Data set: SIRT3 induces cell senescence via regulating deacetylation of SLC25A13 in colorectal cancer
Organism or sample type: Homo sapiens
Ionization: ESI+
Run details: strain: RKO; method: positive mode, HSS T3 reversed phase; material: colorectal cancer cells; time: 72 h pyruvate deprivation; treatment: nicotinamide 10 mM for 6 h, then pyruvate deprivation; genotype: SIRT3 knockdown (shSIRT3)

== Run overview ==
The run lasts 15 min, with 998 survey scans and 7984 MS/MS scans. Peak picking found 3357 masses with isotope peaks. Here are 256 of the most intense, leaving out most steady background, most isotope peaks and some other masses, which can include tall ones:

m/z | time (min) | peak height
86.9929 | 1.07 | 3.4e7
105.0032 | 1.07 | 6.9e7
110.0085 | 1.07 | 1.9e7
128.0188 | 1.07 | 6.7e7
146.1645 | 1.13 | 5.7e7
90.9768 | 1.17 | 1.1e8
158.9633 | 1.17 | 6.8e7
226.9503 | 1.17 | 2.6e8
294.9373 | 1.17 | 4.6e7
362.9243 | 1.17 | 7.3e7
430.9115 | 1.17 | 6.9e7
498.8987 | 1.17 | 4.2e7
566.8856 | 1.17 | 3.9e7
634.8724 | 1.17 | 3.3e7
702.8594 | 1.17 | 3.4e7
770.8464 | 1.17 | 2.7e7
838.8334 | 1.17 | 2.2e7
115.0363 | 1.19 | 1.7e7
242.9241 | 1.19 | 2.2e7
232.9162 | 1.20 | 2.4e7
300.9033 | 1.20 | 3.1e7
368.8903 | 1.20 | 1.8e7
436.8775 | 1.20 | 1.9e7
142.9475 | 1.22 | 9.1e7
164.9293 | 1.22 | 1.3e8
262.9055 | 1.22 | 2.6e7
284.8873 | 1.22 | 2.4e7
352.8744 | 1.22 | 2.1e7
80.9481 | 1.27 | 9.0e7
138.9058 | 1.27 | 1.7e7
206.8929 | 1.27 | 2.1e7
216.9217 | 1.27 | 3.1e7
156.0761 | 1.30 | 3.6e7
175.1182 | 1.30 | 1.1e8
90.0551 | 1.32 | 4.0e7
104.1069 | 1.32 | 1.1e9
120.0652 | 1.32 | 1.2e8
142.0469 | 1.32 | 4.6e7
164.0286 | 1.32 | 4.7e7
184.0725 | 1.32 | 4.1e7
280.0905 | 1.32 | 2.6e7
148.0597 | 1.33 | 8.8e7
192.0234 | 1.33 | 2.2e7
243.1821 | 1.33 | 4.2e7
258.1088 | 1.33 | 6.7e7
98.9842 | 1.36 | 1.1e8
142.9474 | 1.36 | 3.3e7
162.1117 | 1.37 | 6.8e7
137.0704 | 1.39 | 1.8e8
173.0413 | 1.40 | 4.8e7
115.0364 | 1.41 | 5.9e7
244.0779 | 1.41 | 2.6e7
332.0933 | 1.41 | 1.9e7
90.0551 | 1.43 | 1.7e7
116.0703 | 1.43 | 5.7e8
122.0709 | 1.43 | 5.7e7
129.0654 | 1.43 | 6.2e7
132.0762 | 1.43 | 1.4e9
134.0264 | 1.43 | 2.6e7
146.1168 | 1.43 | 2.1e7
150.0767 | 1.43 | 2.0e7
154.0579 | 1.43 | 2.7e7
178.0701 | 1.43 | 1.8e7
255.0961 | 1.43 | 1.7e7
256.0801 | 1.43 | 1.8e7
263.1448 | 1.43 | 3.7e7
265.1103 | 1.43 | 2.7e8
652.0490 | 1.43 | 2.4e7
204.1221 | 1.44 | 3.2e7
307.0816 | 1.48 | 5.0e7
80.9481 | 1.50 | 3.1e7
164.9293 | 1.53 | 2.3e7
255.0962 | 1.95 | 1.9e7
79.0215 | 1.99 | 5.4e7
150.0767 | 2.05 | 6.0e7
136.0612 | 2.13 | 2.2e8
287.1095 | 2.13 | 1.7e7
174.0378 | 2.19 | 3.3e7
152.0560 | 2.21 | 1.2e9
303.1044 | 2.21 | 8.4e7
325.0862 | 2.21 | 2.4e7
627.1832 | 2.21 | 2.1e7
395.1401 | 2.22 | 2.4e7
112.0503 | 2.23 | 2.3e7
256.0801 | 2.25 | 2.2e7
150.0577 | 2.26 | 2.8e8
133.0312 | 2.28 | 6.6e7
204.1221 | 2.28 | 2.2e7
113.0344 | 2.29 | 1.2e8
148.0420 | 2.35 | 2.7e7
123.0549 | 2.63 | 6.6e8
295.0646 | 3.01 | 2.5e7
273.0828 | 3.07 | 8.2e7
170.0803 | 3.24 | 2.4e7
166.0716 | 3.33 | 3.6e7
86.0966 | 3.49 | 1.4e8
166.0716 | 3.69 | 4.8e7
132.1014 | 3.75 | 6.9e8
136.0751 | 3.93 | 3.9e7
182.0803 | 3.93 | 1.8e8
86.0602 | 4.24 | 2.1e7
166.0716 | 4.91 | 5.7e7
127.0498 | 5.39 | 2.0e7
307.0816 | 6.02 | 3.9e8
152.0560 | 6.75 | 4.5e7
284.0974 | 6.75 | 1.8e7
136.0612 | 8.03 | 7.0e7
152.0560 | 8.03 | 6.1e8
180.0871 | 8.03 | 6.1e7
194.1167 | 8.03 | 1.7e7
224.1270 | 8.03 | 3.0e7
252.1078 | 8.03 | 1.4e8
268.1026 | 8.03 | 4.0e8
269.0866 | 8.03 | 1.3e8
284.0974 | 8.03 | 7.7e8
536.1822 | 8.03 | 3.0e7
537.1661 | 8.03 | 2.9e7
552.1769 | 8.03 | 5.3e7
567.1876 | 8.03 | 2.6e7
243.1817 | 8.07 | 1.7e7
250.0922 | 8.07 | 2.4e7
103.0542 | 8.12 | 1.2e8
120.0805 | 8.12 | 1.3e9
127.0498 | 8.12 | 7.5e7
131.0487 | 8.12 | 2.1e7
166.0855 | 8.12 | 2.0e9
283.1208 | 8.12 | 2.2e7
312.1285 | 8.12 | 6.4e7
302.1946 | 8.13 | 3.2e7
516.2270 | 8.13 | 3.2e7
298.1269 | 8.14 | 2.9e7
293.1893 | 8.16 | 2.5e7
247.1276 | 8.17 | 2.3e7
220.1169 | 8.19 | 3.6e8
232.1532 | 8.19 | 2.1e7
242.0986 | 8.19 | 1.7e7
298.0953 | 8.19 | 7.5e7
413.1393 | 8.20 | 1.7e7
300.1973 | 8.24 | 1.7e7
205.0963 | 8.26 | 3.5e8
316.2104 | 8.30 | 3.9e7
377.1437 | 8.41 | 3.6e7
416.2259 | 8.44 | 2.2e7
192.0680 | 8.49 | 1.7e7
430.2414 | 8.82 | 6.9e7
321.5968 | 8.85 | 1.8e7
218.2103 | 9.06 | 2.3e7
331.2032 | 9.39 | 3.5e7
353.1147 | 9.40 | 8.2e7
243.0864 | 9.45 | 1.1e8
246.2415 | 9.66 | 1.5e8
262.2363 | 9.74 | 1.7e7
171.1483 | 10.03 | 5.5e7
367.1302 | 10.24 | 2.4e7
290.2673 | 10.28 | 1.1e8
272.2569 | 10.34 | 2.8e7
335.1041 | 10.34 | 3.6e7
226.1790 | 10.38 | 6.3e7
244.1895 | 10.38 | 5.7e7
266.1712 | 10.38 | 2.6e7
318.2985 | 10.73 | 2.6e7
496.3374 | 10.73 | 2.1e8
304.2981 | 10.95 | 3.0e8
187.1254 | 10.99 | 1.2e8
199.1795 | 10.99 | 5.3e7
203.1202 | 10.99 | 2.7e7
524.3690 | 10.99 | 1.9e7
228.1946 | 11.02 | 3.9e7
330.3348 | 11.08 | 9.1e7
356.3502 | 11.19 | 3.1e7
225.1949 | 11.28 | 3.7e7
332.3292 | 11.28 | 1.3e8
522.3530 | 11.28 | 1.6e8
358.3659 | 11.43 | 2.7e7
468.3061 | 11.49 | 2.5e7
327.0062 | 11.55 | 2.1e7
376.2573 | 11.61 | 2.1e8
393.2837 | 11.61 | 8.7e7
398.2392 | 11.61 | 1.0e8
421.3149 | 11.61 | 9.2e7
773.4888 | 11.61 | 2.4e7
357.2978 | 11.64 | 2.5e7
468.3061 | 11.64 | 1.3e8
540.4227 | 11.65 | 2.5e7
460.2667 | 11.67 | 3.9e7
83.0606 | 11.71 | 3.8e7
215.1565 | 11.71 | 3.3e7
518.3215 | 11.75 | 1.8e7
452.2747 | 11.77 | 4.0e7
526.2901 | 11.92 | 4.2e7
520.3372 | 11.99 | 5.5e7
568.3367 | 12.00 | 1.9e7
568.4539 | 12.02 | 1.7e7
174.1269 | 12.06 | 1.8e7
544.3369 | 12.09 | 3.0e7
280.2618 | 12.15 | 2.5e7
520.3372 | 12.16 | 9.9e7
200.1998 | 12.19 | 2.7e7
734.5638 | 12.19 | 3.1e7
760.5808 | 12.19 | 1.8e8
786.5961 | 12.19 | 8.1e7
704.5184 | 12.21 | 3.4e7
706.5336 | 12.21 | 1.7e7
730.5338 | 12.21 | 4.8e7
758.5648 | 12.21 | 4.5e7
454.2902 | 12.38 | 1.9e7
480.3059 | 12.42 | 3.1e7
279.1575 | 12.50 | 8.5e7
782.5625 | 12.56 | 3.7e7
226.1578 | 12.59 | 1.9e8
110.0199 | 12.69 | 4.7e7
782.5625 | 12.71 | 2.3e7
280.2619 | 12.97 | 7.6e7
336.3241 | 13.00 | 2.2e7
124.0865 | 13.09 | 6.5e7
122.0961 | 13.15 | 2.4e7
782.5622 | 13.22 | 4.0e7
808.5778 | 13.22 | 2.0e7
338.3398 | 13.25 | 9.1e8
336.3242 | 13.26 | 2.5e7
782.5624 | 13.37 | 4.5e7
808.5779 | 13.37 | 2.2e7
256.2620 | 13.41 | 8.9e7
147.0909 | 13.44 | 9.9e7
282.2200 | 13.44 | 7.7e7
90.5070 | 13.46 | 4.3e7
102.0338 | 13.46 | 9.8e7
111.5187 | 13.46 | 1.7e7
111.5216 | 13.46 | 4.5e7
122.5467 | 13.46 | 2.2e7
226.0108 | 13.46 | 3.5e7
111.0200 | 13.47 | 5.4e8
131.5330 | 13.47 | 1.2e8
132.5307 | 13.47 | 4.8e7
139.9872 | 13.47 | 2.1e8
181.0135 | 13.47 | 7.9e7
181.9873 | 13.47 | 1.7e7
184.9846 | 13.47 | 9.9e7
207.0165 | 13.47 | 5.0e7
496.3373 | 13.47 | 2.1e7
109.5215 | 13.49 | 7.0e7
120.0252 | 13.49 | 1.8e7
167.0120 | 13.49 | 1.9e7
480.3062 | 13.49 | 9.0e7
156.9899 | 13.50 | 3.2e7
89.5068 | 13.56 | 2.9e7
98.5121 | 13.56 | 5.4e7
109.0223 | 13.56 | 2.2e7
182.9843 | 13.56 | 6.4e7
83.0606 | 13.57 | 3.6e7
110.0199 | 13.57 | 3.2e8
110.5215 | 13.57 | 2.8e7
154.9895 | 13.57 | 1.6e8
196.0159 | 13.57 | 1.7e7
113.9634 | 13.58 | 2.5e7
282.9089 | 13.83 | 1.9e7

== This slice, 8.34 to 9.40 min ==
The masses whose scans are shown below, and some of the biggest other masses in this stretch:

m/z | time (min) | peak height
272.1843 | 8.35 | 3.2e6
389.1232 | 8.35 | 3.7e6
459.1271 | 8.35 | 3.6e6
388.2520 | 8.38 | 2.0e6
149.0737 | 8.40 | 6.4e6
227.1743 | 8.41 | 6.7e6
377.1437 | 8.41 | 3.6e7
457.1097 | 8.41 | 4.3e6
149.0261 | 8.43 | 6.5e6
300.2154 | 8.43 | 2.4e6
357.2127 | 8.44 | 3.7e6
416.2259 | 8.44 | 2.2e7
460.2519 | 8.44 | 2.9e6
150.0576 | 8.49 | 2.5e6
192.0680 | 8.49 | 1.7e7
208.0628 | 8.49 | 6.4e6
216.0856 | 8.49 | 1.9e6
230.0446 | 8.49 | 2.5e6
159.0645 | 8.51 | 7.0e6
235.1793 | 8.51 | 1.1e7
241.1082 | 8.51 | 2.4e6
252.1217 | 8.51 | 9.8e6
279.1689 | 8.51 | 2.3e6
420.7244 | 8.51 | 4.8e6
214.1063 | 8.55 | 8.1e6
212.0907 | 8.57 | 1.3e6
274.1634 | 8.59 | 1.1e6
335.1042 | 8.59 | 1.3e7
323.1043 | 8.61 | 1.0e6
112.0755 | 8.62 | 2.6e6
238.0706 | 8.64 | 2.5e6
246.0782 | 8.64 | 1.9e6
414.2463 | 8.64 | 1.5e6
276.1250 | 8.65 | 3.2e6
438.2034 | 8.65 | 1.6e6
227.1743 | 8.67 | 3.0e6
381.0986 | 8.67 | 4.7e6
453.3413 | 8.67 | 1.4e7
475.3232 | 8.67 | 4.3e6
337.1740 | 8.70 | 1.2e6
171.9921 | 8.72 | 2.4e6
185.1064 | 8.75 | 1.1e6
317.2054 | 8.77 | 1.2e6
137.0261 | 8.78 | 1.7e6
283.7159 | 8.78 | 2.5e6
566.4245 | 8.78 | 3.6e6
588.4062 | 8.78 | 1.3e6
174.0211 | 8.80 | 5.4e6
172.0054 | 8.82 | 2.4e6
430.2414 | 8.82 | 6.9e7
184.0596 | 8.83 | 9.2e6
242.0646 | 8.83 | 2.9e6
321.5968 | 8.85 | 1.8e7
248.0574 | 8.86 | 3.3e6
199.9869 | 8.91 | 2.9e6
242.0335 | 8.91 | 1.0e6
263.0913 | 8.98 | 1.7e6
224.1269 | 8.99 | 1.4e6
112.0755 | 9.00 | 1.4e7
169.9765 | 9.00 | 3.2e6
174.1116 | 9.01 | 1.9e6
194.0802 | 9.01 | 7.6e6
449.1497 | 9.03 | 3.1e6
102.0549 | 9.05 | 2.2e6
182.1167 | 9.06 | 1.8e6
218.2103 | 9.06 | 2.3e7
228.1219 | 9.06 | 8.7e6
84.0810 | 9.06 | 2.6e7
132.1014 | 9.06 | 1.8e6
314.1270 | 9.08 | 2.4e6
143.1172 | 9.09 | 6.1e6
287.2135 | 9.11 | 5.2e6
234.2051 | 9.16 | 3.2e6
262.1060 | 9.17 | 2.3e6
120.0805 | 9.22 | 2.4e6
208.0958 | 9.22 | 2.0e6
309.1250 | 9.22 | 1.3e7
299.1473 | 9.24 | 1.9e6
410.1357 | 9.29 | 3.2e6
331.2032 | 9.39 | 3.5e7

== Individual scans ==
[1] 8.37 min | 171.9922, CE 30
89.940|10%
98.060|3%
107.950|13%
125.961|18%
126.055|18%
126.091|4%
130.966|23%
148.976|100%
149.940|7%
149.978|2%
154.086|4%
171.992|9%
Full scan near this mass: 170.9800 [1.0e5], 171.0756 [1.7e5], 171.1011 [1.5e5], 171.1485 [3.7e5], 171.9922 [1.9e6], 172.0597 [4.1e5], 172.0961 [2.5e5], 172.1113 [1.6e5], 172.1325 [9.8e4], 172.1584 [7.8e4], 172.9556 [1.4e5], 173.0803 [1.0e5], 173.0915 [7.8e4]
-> Reads as inorganic or metal-containing ion. (p = 0.80)

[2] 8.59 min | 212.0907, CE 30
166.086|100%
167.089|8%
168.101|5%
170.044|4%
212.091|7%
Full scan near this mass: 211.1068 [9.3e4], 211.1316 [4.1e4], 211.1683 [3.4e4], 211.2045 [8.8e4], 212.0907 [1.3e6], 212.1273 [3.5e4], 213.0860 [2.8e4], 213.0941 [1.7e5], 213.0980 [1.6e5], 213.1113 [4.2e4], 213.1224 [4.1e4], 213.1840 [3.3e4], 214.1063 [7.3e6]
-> Ion C10H14NO4+, likely [M+H]+ of C10H13NO4; structure open. (p = 0.95).
Fragment ions:
  212.091 precursor
  168.101 C9H14NO2+ (loss of CO2)
  166.086 C9H12NO2+ (loss of CH2O2)

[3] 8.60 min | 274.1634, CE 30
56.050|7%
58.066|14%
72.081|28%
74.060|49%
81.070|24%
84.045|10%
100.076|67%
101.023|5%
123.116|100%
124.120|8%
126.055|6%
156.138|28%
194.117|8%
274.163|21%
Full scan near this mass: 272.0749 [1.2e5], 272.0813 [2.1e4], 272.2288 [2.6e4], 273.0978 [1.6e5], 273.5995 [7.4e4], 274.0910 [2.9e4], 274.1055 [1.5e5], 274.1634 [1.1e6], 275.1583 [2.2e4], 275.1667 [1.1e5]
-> Ion C13H24NO5+, likely [M+H]+ of C13H23NO5; structure open. (p = 0.96).
Ranked candidates for C13H23NO5 [M+H]+:
  CC1(C)CC(OC(=O)CCC(=O)O)CC(C)(C)N1O, p=0.36
  CC(C(=O)O)C(=O)OC1CC(C)(C)N(O)C(C)(C)C1, p=0.05
  CC1(C)CCC(OC(=O)CCC(=O)O)C(C)(C)N1O, p=0.03
  CC1(C)CC(O)CC(C)(C)N1OC(=O)CCC(=O)O, p=0.03
  none of these, p=0.53
Fragment ions:
  274.163 precursor
  194.117 C11H16NO2+
  156.138 C9H18NO+ (loss of C4H6O4)
  126.055 C6H8NO2+ (loss of C7H16O3)
  123.116 C9H15+ (loss of C4H9NO5)
  101.023 C4H5O3+ (loss of C9H19NO2)
  100.076 C5H10NO+ (loss of C8H14O4)
  84.045 C4H6NO+ (loss of C9H18O4)
  81.070 C6H9+ (loss of C7H15NO5)
  74.060 C3H8NO+
  72.081 C4H10N+
  58.066 C3H8N+
  56.050 C3H6N+

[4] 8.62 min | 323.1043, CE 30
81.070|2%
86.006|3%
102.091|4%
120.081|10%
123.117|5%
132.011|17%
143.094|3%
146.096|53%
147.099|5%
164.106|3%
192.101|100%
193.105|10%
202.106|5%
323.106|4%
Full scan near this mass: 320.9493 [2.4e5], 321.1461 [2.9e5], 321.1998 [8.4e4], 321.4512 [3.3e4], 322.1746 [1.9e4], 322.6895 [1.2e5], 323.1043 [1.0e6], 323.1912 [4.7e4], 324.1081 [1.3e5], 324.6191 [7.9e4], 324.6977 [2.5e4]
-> Level 4: C15H18N2O4S | [M+H]+.
Fragment ions:
  323.106 precursor
  202.106 C9H16NO4+ (loss of C6H3NS)
  192.101 C11H14NO2+ (loss of C4H5NO2S)
  146.096 C10H12N+ (loss of C5H7NO4S)
  132.011 C4H6NO2S+ (loss of C11H13NO2)
  123.117 C9H15+ (loss of C6H4N2O4S)
  120.081 C8H10N+
  102.091 C5H12NO+

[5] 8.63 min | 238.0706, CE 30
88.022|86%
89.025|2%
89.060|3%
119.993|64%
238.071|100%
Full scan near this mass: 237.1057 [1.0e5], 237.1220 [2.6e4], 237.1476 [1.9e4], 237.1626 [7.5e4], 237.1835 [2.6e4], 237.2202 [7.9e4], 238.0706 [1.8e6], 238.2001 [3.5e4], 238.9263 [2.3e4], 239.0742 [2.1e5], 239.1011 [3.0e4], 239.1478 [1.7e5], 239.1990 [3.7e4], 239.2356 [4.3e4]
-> Ion formula probably C12H16NS2+. (p = 0.66).
Ranked candidates for C12H17NOS2 [M+H-H2O]+:
  CC(SC(=S)N(C)C)C(O)c1ccccc1 (in silico), p=0.07
  CN(C)C(=S)SCC(C)(O)c1ccccc1 (in silico), p=0.04
  none of these, p=0.89
Fragment ions:
  238.071 precursor
  119.993 C3H6NS2+ (loss of C9H10)
  88.022 C3H6NS+ (loss of C9H10S)

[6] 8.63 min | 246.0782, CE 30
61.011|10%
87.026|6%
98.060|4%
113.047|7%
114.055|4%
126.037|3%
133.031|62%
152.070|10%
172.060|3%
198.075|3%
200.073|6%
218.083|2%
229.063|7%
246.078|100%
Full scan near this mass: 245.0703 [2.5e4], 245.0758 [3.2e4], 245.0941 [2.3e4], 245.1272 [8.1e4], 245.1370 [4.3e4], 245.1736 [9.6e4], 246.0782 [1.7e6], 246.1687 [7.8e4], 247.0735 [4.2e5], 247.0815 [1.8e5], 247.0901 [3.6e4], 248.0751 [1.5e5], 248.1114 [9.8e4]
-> Composition C10H16NO4S+; not identified further. (p = 0.98).
Fragment ions:
  246.078 precursor
  218.083 C9H16NO3S+ (loss of CO)
  200.073 C9H14NO2S+ (loss of CH2O2)
  198.075 C9H12NO4+ (loss of CH4S)
  172.060 C7H10NO4+ (loss of C3H6S)
  152.070 C8H10NO2+ (loss of C2H6O2S)
  133.031 C5H9O2S+ (loss of C5H7NO2)
  126.037 C6H8NS+ (loss of C4H8O4)
  114.055 C5H8NO2+ (loss of C5H8O2S)
  98.060 C5H8NO+ (loss of C5H8O3S)
  87.026 C4H7S+ (loss of C6H9NO4)
  61.011 C2H5S+ (loss of C8H11NO4)

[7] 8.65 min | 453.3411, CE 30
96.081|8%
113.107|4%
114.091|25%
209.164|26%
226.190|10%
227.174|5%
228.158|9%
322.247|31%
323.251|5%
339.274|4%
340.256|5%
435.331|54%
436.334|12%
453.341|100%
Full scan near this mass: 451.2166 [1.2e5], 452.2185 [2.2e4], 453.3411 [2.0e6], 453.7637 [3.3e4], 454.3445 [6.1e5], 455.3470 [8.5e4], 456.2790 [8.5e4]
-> Composition C24H45N4O4+; not identified further. (p = 0.99).
Fragment ions:
  453.341 precursor
  435.331 C24H43N4O3+ (loss of H2O)
  228.158 C12H22NO3+
  227.174 C12H23N2O2+
  226.190 C12H24N3O+
  209.164 C12H21N2O+
  114.091 C6H12NO+
  113.107 C6H13N2+
  96.081 C6H10N+

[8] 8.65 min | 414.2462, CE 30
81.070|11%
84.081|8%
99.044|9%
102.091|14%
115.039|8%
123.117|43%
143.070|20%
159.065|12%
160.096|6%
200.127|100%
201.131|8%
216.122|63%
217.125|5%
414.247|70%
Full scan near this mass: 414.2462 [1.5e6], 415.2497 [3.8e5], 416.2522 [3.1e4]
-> Ion formula probably C21H36NO7+. (p = 0.64).
Fragment ions:
  414.247 precursor
  216.122 C10H18NO4+ (loss of C11H18O3)
  200.127 C10H18NO3+
  160.096 C7H14NO3+
  159.065 C7H11O4+
  143.070 C7H11O3+
  123.117 C9H15+
  115.039 C5H7O3+
  102.091 C5H12NO+
  99.044 C5H7O2+
  84.081 C5H10N+
  81.070 C6H9+

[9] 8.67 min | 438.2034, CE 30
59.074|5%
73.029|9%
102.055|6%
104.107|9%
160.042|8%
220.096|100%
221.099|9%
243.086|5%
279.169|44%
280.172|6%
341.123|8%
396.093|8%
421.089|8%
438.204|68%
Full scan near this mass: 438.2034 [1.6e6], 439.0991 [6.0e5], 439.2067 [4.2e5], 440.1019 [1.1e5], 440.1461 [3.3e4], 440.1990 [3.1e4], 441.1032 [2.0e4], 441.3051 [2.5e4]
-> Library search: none. Ranked ion formulas (unconfirmed): C21H32N3O5S+, score 0.25. Low-mass fragments fit 104.107 C5H14NO+, 102.055 C4H8NO2+, 73.029 C3H5O2+.

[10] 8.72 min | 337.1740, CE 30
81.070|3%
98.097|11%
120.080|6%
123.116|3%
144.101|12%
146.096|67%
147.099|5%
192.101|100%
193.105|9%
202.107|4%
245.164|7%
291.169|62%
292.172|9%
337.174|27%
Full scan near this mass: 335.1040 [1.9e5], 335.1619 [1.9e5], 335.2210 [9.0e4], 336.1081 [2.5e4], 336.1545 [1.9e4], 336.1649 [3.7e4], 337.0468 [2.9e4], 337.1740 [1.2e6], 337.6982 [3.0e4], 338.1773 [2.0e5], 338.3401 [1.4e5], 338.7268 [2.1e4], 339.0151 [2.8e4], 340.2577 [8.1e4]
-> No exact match. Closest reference: a known compound, CC(C)C(NC(=O)CNC(Cc1ccccc1)C(=O)O)C(=O)O ([M+H]+ 323.1601), shifted by +14.0157 (+CH2). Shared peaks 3, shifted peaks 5. So [M+H]+ of C17H24N2O5. The link is tentative.
Fragment ions:
  337.174 precursor
  291.169 C16H23N2O3+ (loss of CH2O2)
  245.164 C15H21N2O+ (loss of C2H4O4)
  192.101 C11H14NO2+ (loss of C6H11NO3)
  146.096 C10H12N+ (loss of C7H13NO5)
  120.080 C8H10N+

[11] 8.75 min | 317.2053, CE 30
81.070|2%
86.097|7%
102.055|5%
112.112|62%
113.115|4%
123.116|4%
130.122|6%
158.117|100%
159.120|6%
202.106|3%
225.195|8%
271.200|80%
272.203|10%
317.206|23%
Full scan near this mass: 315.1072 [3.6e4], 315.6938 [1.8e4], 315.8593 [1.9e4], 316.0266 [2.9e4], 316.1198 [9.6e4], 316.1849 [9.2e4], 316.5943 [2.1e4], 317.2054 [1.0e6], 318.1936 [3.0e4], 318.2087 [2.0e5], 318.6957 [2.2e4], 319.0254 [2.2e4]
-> Ion C15H29N2O5+, likely [M+H]+ of C15H28N2O5; structure open. (p = 0.96).
Ranked candidates for C15H28N2O5 [M+H]+:
  CC(C)CC(NC(=O)C(C)NC(CC(C)C)C(=O)O)C(=O)O (in silico), p=0.09
  CCC(C)C(NC(=O)C(C)NC(CC(C)C)C(=O)O)C(=O)O (in silico), p=0.04
  none of these, p=0.87
Fragment ions:
  317.206 precursor
  225.195 C13H25N2O+ (loss of C2H4O4)
  158.117 C8H16NO2+ (loss of C7H13NO3)
  130.122 C7H16NO+ (loss of C8H13NO4)
  112.112 C7H14N+
  102.055 C4H8NO2+
  86.097 C5H12N+

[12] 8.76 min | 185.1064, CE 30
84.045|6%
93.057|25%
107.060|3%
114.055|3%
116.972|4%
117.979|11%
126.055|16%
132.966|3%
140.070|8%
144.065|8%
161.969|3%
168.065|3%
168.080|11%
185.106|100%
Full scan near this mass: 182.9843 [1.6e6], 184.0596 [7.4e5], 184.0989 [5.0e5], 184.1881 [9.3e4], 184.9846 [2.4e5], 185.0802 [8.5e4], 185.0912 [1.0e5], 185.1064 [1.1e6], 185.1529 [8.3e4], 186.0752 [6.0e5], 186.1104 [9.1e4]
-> Composition C12H13N2+; not identified further.

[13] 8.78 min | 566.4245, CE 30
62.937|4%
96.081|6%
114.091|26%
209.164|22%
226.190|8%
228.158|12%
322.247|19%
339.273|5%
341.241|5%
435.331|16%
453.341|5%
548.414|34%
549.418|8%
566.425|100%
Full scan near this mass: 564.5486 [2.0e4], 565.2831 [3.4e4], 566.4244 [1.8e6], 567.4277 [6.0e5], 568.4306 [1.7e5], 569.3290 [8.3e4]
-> [M+H]+ of C30H55N5O5; best candidate, uncertain: O=C1CCCCCNC(=O)CCCCCNC(=O)CCCCCNC(=O)CCCCCNC(=O)CCCCCN1. (p = 0.58).
Ranked candidates for C30H55N5O5 [M+H]+:
  O=C1CCCCCNC(=O)CCCCCNC(=O)CCCCCNC(=O)CCCCCNC(=O)CCCCCN1, p=0.58
  none of these, p=0.42
Fragment ions:
  566.425 precursor
  548.414 C30H54N5O4+ (loss of H2O)
  341.241 C16H31N5O3+•
  228.158 C12H22NO3+
  226.190 C12H24N3O+
  209.164 C12H21N2O+
  114.091 C6H12NO+
  96.081 C6H10N+

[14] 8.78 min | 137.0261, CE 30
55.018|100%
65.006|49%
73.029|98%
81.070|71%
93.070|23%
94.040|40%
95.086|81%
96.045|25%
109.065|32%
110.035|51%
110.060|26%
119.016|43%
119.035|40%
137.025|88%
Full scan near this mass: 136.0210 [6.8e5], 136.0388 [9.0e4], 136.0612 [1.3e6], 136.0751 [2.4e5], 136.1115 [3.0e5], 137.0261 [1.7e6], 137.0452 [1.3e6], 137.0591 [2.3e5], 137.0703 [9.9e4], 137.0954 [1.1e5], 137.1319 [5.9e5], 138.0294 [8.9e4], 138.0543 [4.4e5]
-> [M+H]+ of C4H8O3S; best candidate, uncertain: 3-methylsulfinylpropanoic acid, C[S+]([O-])CCC(=O)O. The spectrum may be mixed.

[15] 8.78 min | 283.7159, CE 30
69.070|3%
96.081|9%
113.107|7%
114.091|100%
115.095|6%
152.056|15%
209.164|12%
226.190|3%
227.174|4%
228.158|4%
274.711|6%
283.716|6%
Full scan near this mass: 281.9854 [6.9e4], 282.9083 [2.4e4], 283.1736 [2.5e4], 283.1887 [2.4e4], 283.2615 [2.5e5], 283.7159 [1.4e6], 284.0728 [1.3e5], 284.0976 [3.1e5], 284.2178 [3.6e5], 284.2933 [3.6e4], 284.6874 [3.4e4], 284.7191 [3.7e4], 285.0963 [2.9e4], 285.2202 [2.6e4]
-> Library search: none. No formula scored well.

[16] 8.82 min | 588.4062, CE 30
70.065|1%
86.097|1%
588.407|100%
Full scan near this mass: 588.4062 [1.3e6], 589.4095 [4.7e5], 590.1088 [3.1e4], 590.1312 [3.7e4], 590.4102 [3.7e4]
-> Comes out with scan 13, and the two masses fit one molecule, C30H55N5O5, as [M+H]+ there and [M+Na]+ here. [M+Na]+ of C30H55N5O5; best candidate, uncertain: O=C1CCCCCNC(=O)CCCCCNC(=O)CCCCCNC(=O)CCCCCNC(=O)CCCCCN1. This ion alone may not settle the call. (p = 0.53).
Fragment ions:
  588.407 precursor
  86.097 C5H12N+
  70.065 C4H8N+

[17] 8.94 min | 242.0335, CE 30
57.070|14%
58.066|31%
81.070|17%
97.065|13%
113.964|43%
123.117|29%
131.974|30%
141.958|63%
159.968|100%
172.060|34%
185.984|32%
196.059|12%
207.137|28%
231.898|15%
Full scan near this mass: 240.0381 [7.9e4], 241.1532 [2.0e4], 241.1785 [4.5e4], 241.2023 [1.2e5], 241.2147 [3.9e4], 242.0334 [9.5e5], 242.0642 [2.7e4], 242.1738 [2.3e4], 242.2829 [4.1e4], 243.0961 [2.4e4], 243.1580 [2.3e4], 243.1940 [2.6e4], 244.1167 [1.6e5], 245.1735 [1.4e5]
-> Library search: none. No formula scored well. Low-mass fragments fit 97.065 C6H9O+, 81.070 C6H9+.

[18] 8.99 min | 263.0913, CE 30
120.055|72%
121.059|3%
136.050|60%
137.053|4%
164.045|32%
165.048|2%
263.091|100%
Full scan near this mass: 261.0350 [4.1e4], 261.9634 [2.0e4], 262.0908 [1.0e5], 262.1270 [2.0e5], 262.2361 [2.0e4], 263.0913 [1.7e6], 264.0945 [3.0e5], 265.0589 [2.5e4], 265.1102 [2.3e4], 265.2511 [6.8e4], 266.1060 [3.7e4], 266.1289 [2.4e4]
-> Ion C15H11N4O+, likely [M+H]+ of C15H10N4O; structure open. (p = 0.81).
Fragment ions:
  263.091 precursor
  136.050 C6H6N3O+ (loss of C9H5N)
  120.055 C6H6N3+ (loss of C9H5NO)

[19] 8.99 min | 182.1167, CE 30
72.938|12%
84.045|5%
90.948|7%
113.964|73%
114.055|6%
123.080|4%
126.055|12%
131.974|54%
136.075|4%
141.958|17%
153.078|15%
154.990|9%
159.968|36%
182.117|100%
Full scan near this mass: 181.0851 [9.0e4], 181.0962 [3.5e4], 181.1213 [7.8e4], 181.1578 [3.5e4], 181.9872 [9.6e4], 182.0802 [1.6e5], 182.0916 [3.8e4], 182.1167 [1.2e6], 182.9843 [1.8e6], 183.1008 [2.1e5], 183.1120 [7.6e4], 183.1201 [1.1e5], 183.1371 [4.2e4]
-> Composition C10H16NO2+; not identified further. Possibly formed in the source. Much of the strong signal is not assigned to this ion.

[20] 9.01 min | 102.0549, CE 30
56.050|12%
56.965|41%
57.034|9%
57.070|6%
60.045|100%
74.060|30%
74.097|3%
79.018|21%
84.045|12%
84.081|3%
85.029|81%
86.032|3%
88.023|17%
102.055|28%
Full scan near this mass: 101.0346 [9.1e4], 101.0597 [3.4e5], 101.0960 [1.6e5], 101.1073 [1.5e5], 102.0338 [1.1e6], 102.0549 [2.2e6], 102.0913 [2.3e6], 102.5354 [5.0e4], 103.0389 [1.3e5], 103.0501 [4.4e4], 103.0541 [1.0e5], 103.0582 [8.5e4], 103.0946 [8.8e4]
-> Composition C4H8NO2+; not identified further. (p = 0.99).
Fragment ions:
  102.055 precursor
  85.029 C4H5O2+ (loss of NH3)
  84.045 C4H6NO+ (loss of H2O)
  74.060 C3H8NO+ (loss of CO)
  60.045 C2H6NO+ (loss of C2H2O)
  57.034 C3H5O+ (loss of CH3NO)
  56.050 C3H6N+ (loss of CH2O2)

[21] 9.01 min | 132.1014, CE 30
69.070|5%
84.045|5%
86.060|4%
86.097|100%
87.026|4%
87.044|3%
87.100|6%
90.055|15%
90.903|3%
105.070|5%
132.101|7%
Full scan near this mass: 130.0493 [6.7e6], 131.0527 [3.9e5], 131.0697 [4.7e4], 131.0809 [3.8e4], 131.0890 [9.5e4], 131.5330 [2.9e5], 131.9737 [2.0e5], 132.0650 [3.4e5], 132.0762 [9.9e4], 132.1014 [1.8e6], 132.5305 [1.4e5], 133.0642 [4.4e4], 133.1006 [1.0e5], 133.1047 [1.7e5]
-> Composition C6H14NO2+; not identified further. (p = 1.00).
Fragment ions:
  132.101 precursor
  90.055 C3H8NO2+ (loss of C3H6)
  86.097 C5H12N+ (loss of CH2O2)
  84.045 C4H6NO+
  69.070 C5H9+ (loss of CH5NO2)

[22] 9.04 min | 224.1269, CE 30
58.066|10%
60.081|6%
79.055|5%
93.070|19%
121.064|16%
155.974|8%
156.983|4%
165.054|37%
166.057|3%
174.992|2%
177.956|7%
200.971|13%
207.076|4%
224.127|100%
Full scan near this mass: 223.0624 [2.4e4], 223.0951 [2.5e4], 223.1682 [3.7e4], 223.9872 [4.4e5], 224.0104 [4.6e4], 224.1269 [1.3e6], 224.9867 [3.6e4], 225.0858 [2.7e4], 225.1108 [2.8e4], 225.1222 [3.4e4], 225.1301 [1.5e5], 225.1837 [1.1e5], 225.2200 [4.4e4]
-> Composition C12H18NO3+; not identified further. (p = 1.00).
Fragment ions:
  224.127 precursor
  165.054 C9H9O3+ (loss of C3H9N)
  121.064 C8H9O+ (loss of C4H9NO2)
  93.070 C7H9+ (loss of C5H9NO3)
  79.055 C6H7+ (loss of C6H11NO3)
  60.081 C3H10N+ (loss of C9H8O3)
  58.066 C3H8N+ (loss of C9H10O3)

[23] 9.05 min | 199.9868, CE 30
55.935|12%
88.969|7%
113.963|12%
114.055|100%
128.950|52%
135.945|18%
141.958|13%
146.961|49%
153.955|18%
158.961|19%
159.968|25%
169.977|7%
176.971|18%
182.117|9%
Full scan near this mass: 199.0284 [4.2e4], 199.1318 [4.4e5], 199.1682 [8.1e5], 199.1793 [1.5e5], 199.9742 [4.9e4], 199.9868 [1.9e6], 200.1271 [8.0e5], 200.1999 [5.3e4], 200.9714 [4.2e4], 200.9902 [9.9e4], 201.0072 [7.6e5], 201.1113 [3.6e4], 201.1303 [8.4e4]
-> Reads as inorganic or metal-containing ion. (p = 0.80)

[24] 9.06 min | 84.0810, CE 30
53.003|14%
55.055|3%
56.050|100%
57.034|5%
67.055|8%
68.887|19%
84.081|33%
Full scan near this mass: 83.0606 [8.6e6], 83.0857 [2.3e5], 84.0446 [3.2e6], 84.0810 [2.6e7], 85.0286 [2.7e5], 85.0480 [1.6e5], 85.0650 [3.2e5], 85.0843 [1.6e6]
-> Composition C5H10N+; not identified further. (p = 0.91).
Ranked candidates for C5H9N [M+H]+:
  Pentanenitrile, CCCCC#N, p=0.31
  2-methyl-3-methylideneazetidine, C=C1CNC1C, p=0.04
  none of these, p=0.65
Fragment ions:
  84.081 precursor
  67.055 C5H7+ (loss of NH3)
  56.050 C3H6N+ (loss of C2H4)

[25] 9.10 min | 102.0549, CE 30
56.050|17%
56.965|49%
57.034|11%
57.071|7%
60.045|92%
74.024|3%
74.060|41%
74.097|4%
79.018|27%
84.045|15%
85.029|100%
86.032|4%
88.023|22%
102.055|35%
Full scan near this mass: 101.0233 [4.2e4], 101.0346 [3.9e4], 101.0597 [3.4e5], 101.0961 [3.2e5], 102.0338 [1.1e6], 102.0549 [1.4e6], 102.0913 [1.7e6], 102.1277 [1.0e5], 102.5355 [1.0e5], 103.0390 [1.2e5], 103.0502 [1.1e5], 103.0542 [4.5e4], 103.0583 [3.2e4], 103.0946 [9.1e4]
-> Composition C4H8NO2+; not identified further. (p = 0.99).
Fragment ions:
  102.055 precursor
  85.029 C4H5O2+ (loss of NH3)
  84.045 C4H6NO+ (loss of H2O)
  74.060 C3H8NO+ (loss of CO)
  60.045 C2H6NO+ (loss of C2H2O)
  57.034 C3H5O+ (loss of CH3NO)
  56.050 C3H6N+ (loss of CH2O2)

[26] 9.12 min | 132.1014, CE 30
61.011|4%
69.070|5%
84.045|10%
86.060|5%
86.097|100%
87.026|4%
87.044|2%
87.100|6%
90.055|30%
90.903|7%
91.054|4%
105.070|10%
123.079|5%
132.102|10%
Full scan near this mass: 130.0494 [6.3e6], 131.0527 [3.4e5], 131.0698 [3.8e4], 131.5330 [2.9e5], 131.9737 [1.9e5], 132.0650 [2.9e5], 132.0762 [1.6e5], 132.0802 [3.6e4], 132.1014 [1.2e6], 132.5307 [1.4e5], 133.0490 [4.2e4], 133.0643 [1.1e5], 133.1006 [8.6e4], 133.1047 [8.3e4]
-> Ion C6H14NO2+, likely [M+H]+ of C6H13NO2; structure open. (p = 0.97).
Ranked candidates for C6H13NO2 [M+H]+:
  Leucine, CC(C)CC(N)C(=O)O, p=0.32
  Isoleucine, CCC(C)C(N)C(=O)O, p=0.05
  none of these, p=0.63
Fragment ions:
  132.102 precursor
  90.055 C3H8NO2+ (loss of C3H6)
  86.097 C5H12N+ (loss of CH2O2)
  86.060 C4H8NO+ (loss of C2H6O)
  84.045 C4H6NO+
  69.070 C5H9+ (loss of CH5NO2)

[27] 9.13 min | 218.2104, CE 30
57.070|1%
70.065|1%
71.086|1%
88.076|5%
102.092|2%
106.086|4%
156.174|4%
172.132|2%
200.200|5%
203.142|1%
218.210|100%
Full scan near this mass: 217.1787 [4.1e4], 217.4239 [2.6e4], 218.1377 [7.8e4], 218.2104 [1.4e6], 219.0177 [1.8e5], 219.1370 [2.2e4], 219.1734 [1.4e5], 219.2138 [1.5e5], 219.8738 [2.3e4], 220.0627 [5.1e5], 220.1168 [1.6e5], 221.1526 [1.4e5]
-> Composition C12H28NO2+; not identified further. (p = 1.00).
Fragment ions:
  218.210 precursor
  200.200 C12H26NO+ (loss of H2O)
  156.174 C10H22N+ (loss of C2H6O2)
  71.086 C5H11+ (loss of C7H17NO2)
  57.070 C4H9+ (loss of C8H19NO2)

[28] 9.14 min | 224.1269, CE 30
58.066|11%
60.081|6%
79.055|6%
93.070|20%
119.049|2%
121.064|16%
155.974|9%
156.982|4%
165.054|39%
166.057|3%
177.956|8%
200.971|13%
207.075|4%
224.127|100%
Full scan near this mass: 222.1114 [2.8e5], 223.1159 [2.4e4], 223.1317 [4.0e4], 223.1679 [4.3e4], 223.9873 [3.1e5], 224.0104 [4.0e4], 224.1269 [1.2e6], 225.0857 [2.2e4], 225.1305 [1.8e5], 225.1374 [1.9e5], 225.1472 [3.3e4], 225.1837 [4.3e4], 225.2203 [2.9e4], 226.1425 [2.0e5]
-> Composition C12H18NO3+; not identified further. (p = 1.00).
Fragment ions:
  224.127 precursor
  165.054 C9H9O3+ (loss of C3H9N)
  121.064 C8H9O+ (loss of C4H9NO2)
  119.049 C8H7O+ (loss of C4H11NO2)
  93.070 C7H9+ (loss of C5H9NO3)
  79.055 C6H7+ (loss of C6H11NO3)
  60.081 C3H10N+ (loss of C9H8O3)
  58.066 C3H8N+ (loss of C9H10O3)

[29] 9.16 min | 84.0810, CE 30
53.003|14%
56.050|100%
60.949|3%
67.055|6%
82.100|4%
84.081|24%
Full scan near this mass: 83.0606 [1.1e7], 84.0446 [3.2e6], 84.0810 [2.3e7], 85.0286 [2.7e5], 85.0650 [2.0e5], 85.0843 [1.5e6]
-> Composition C5H10N+; not identified further. (p = 0.91).
Ranked candidates for C5H9N [M+H]+:
  Pentanenitrile, CCCCC#N, p=0.31
  2-methyl-3-methylideneazetidine, C=C1CNC1C, p=0.04
  none of these, p=0.65
Fragment ions:
  84.081 precursor
  67.055 C5H7+ (loss of NH3)
  56.050 C3H6N+ (loss of C2H4)

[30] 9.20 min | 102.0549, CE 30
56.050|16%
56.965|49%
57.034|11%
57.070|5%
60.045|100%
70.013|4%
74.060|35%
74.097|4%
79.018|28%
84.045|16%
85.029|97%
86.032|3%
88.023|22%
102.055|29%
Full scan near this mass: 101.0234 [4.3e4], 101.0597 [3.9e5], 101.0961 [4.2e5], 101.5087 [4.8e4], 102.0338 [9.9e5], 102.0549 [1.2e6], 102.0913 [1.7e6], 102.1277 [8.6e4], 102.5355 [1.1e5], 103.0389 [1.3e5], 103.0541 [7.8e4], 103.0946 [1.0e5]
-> Composition C4H8NO2+; not identified further. (p = 0.99).
Fragment ions:
  102.055 precursor
  85.029 C4H5O2+ (loss of NH3)
  84.045 C4H6NO+ (loss of H2O)
  74.060 C3H8NO+ (loss of CO)
  60.045 C2H6NO+ (loss of C2H2O)
  57.034 C3H5O+ (loss of CH3NO)
  56.050 C3H6N+ (loss of CH2O2)

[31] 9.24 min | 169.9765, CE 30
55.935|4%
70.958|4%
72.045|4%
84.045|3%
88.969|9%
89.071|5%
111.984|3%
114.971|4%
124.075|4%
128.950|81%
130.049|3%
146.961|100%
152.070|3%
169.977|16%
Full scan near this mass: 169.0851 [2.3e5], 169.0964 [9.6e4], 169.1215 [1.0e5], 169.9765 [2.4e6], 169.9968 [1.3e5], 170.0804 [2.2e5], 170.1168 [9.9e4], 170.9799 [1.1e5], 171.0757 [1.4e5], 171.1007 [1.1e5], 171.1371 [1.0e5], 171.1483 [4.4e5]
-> Reads as inorganic or metal-containing ion. (p = 0.80)

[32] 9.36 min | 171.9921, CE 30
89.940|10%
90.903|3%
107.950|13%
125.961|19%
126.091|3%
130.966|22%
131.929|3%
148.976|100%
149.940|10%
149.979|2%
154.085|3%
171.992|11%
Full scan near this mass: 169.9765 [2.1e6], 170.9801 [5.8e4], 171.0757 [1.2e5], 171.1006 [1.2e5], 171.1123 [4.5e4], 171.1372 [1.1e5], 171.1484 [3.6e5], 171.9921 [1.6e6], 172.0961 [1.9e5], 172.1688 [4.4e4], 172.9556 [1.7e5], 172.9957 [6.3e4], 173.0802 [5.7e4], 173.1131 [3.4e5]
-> Reads as inorganic or metal-containing ion. (p = 0.80)

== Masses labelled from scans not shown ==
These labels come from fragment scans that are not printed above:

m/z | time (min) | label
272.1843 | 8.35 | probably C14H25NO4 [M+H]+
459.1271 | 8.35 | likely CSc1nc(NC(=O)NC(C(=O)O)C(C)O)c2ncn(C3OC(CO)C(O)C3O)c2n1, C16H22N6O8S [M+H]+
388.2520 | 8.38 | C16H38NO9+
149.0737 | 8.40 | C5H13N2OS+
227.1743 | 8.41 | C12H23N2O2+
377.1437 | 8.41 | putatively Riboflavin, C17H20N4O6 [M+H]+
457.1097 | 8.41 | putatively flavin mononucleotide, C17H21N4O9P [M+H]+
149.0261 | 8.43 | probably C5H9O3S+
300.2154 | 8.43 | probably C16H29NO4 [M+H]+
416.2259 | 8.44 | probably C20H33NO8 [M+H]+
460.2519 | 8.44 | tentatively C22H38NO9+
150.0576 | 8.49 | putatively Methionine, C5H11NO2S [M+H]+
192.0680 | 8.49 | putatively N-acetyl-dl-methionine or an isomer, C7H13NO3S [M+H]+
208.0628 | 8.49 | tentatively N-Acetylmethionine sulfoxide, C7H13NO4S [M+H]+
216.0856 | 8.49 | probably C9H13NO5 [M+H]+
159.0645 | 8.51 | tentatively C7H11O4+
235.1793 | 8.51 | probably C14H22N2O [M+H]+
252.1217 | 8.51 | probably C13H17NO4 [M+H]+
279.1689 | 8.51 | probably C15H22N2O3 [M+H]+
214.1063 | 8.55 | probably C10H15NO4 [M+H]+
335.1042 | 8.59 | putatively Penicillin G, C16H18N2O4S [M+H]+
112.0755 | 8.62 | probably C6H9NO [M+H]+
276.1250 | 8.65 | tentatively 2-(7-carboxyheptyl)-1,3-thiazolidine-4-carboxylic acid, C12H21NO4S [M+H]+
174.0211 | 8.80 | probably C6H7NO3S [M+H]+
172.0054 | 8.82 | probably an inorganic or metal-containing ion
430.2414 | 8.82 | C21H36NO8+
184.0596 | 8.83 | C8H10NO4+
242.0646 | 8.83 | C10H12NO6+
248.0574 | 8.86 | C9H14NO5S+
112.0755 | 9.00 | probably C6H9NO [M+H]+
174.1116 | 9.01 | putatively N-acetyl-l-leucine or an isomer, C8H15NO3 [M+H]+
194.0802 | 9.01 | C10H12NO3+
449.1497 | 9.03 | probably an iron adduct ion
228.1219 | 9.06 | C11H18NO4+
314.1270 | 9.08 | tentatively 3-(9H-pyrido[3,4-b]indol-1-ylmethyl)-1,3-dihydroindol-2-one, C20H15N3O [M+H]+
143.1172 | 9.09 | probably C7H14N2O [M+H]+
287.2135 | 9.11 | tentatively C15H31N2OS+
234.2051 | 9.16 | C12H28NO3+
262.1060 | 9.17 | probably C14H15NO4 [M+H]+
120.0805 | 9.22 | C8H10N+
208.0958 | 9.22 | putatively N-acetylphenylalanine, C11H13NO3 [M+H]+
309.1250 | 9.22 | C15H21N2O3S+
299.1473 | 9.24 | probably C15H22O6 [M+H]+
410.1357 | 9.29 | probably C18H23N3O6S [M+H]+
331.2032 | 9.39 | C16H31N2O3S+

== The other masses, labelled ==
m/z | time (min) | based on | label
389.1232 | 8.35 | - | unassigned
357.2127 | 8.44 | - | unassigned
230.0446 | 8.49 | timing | probably [M+Na]+ of the molecule that gives 208.0628 (tentatively N-Acetylmethionine sulfoxide)
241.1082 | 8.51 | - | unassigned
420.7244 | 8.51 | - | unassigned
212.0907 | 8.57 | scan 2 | probably C10H13NO4 [M+H]+
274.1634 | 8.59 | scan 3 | probably C13H23NO5 [M+H]+
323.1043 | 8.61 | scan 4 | probably C15H18N2O4S [M+H]+
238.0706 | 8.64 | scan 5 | tentatively C12H16NS2+
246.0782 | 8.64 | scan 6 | C10H16NO4S+
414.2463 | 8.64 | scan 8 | tentatively C21H36NO7+
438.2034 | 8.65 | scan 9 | unassigned
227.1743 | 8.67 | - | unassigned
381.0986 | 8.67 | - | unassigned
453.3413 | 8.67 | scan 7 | C24H45N4O4+
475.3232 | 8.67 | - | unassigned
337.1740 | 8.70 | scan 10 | probably C17H24N2O5 [M+H]+
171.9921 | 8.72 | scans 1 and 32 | probably an inorganic or metal-containing ion
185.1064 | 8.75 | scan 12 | probably C12H13N2+
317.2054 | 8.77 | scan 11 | probably C15H28N2O5 [M+H]+
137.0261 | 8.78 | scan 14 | tentatively 3-methylsulfinylpropanoic acid, C4H8O3S [M+H]+ (the spectrum may be mixed)
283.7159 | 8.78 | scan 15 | unassigned
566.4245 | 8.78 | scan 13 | tentatively O=C1CCCCCNC(=O)CCCCCNC(=O)CCCCCNC(=O)CCCCCNC(=O)CCCCCN1, C30H55N5O5 [M+H]+, usually a lab contaminant
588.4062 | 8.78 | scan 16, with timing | probably [M+Na]+ of the molecule that gives 566.4245 (C30H55N5O5), usually a lab contaminant
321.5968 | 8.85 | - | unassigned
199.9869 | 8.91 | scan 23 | probably an inorganic or metal-containing ion
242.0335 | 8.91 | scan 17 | unassigned
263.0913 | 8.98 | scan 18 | probably C15H10N4O [M+H]+
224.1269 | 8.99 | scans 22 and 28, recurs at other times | C12H18NO3+ (perhaps background, or a peak's tail)
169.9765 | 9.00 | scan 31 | probably an inorganic or metal-containing ion
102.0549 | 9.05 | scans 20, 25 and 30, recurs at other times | C4H8NO2+ (perhaps background, or a peak's tail)
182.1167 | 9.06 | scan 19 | probably C10H16NO2+ (the spectrum may be mixed)
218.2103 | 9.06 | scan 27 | C12H28NO2+
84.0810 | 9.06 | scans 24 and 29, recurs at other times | C5H10N+ (perhaps background, or a peak's tail)
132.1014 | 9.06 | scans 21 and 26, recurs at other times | probably C6H13NO2 [M+H]+ (perhaps background, or a peak's tail)

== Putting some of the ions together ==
- At 8.49 min, 2 masses probably come from one molecule, tentatively N-Acetylmethionine sulfoxide (C7H13NO4S): 208.0628 [M+H]+ and 230.0446 [M+Na]+.
- At 8.78 min, 2 masses probably come from one molecule, tentatively O=C1CCCCCNC(=O)CCCCCNC(=O)CCCCCNC(=O)CCCCCNC(=O)CCCCCN1 (C30H55N5O5), usually a lab contaminant: 566.4245 [M+H]+ and 588.4062 [M+Na]+.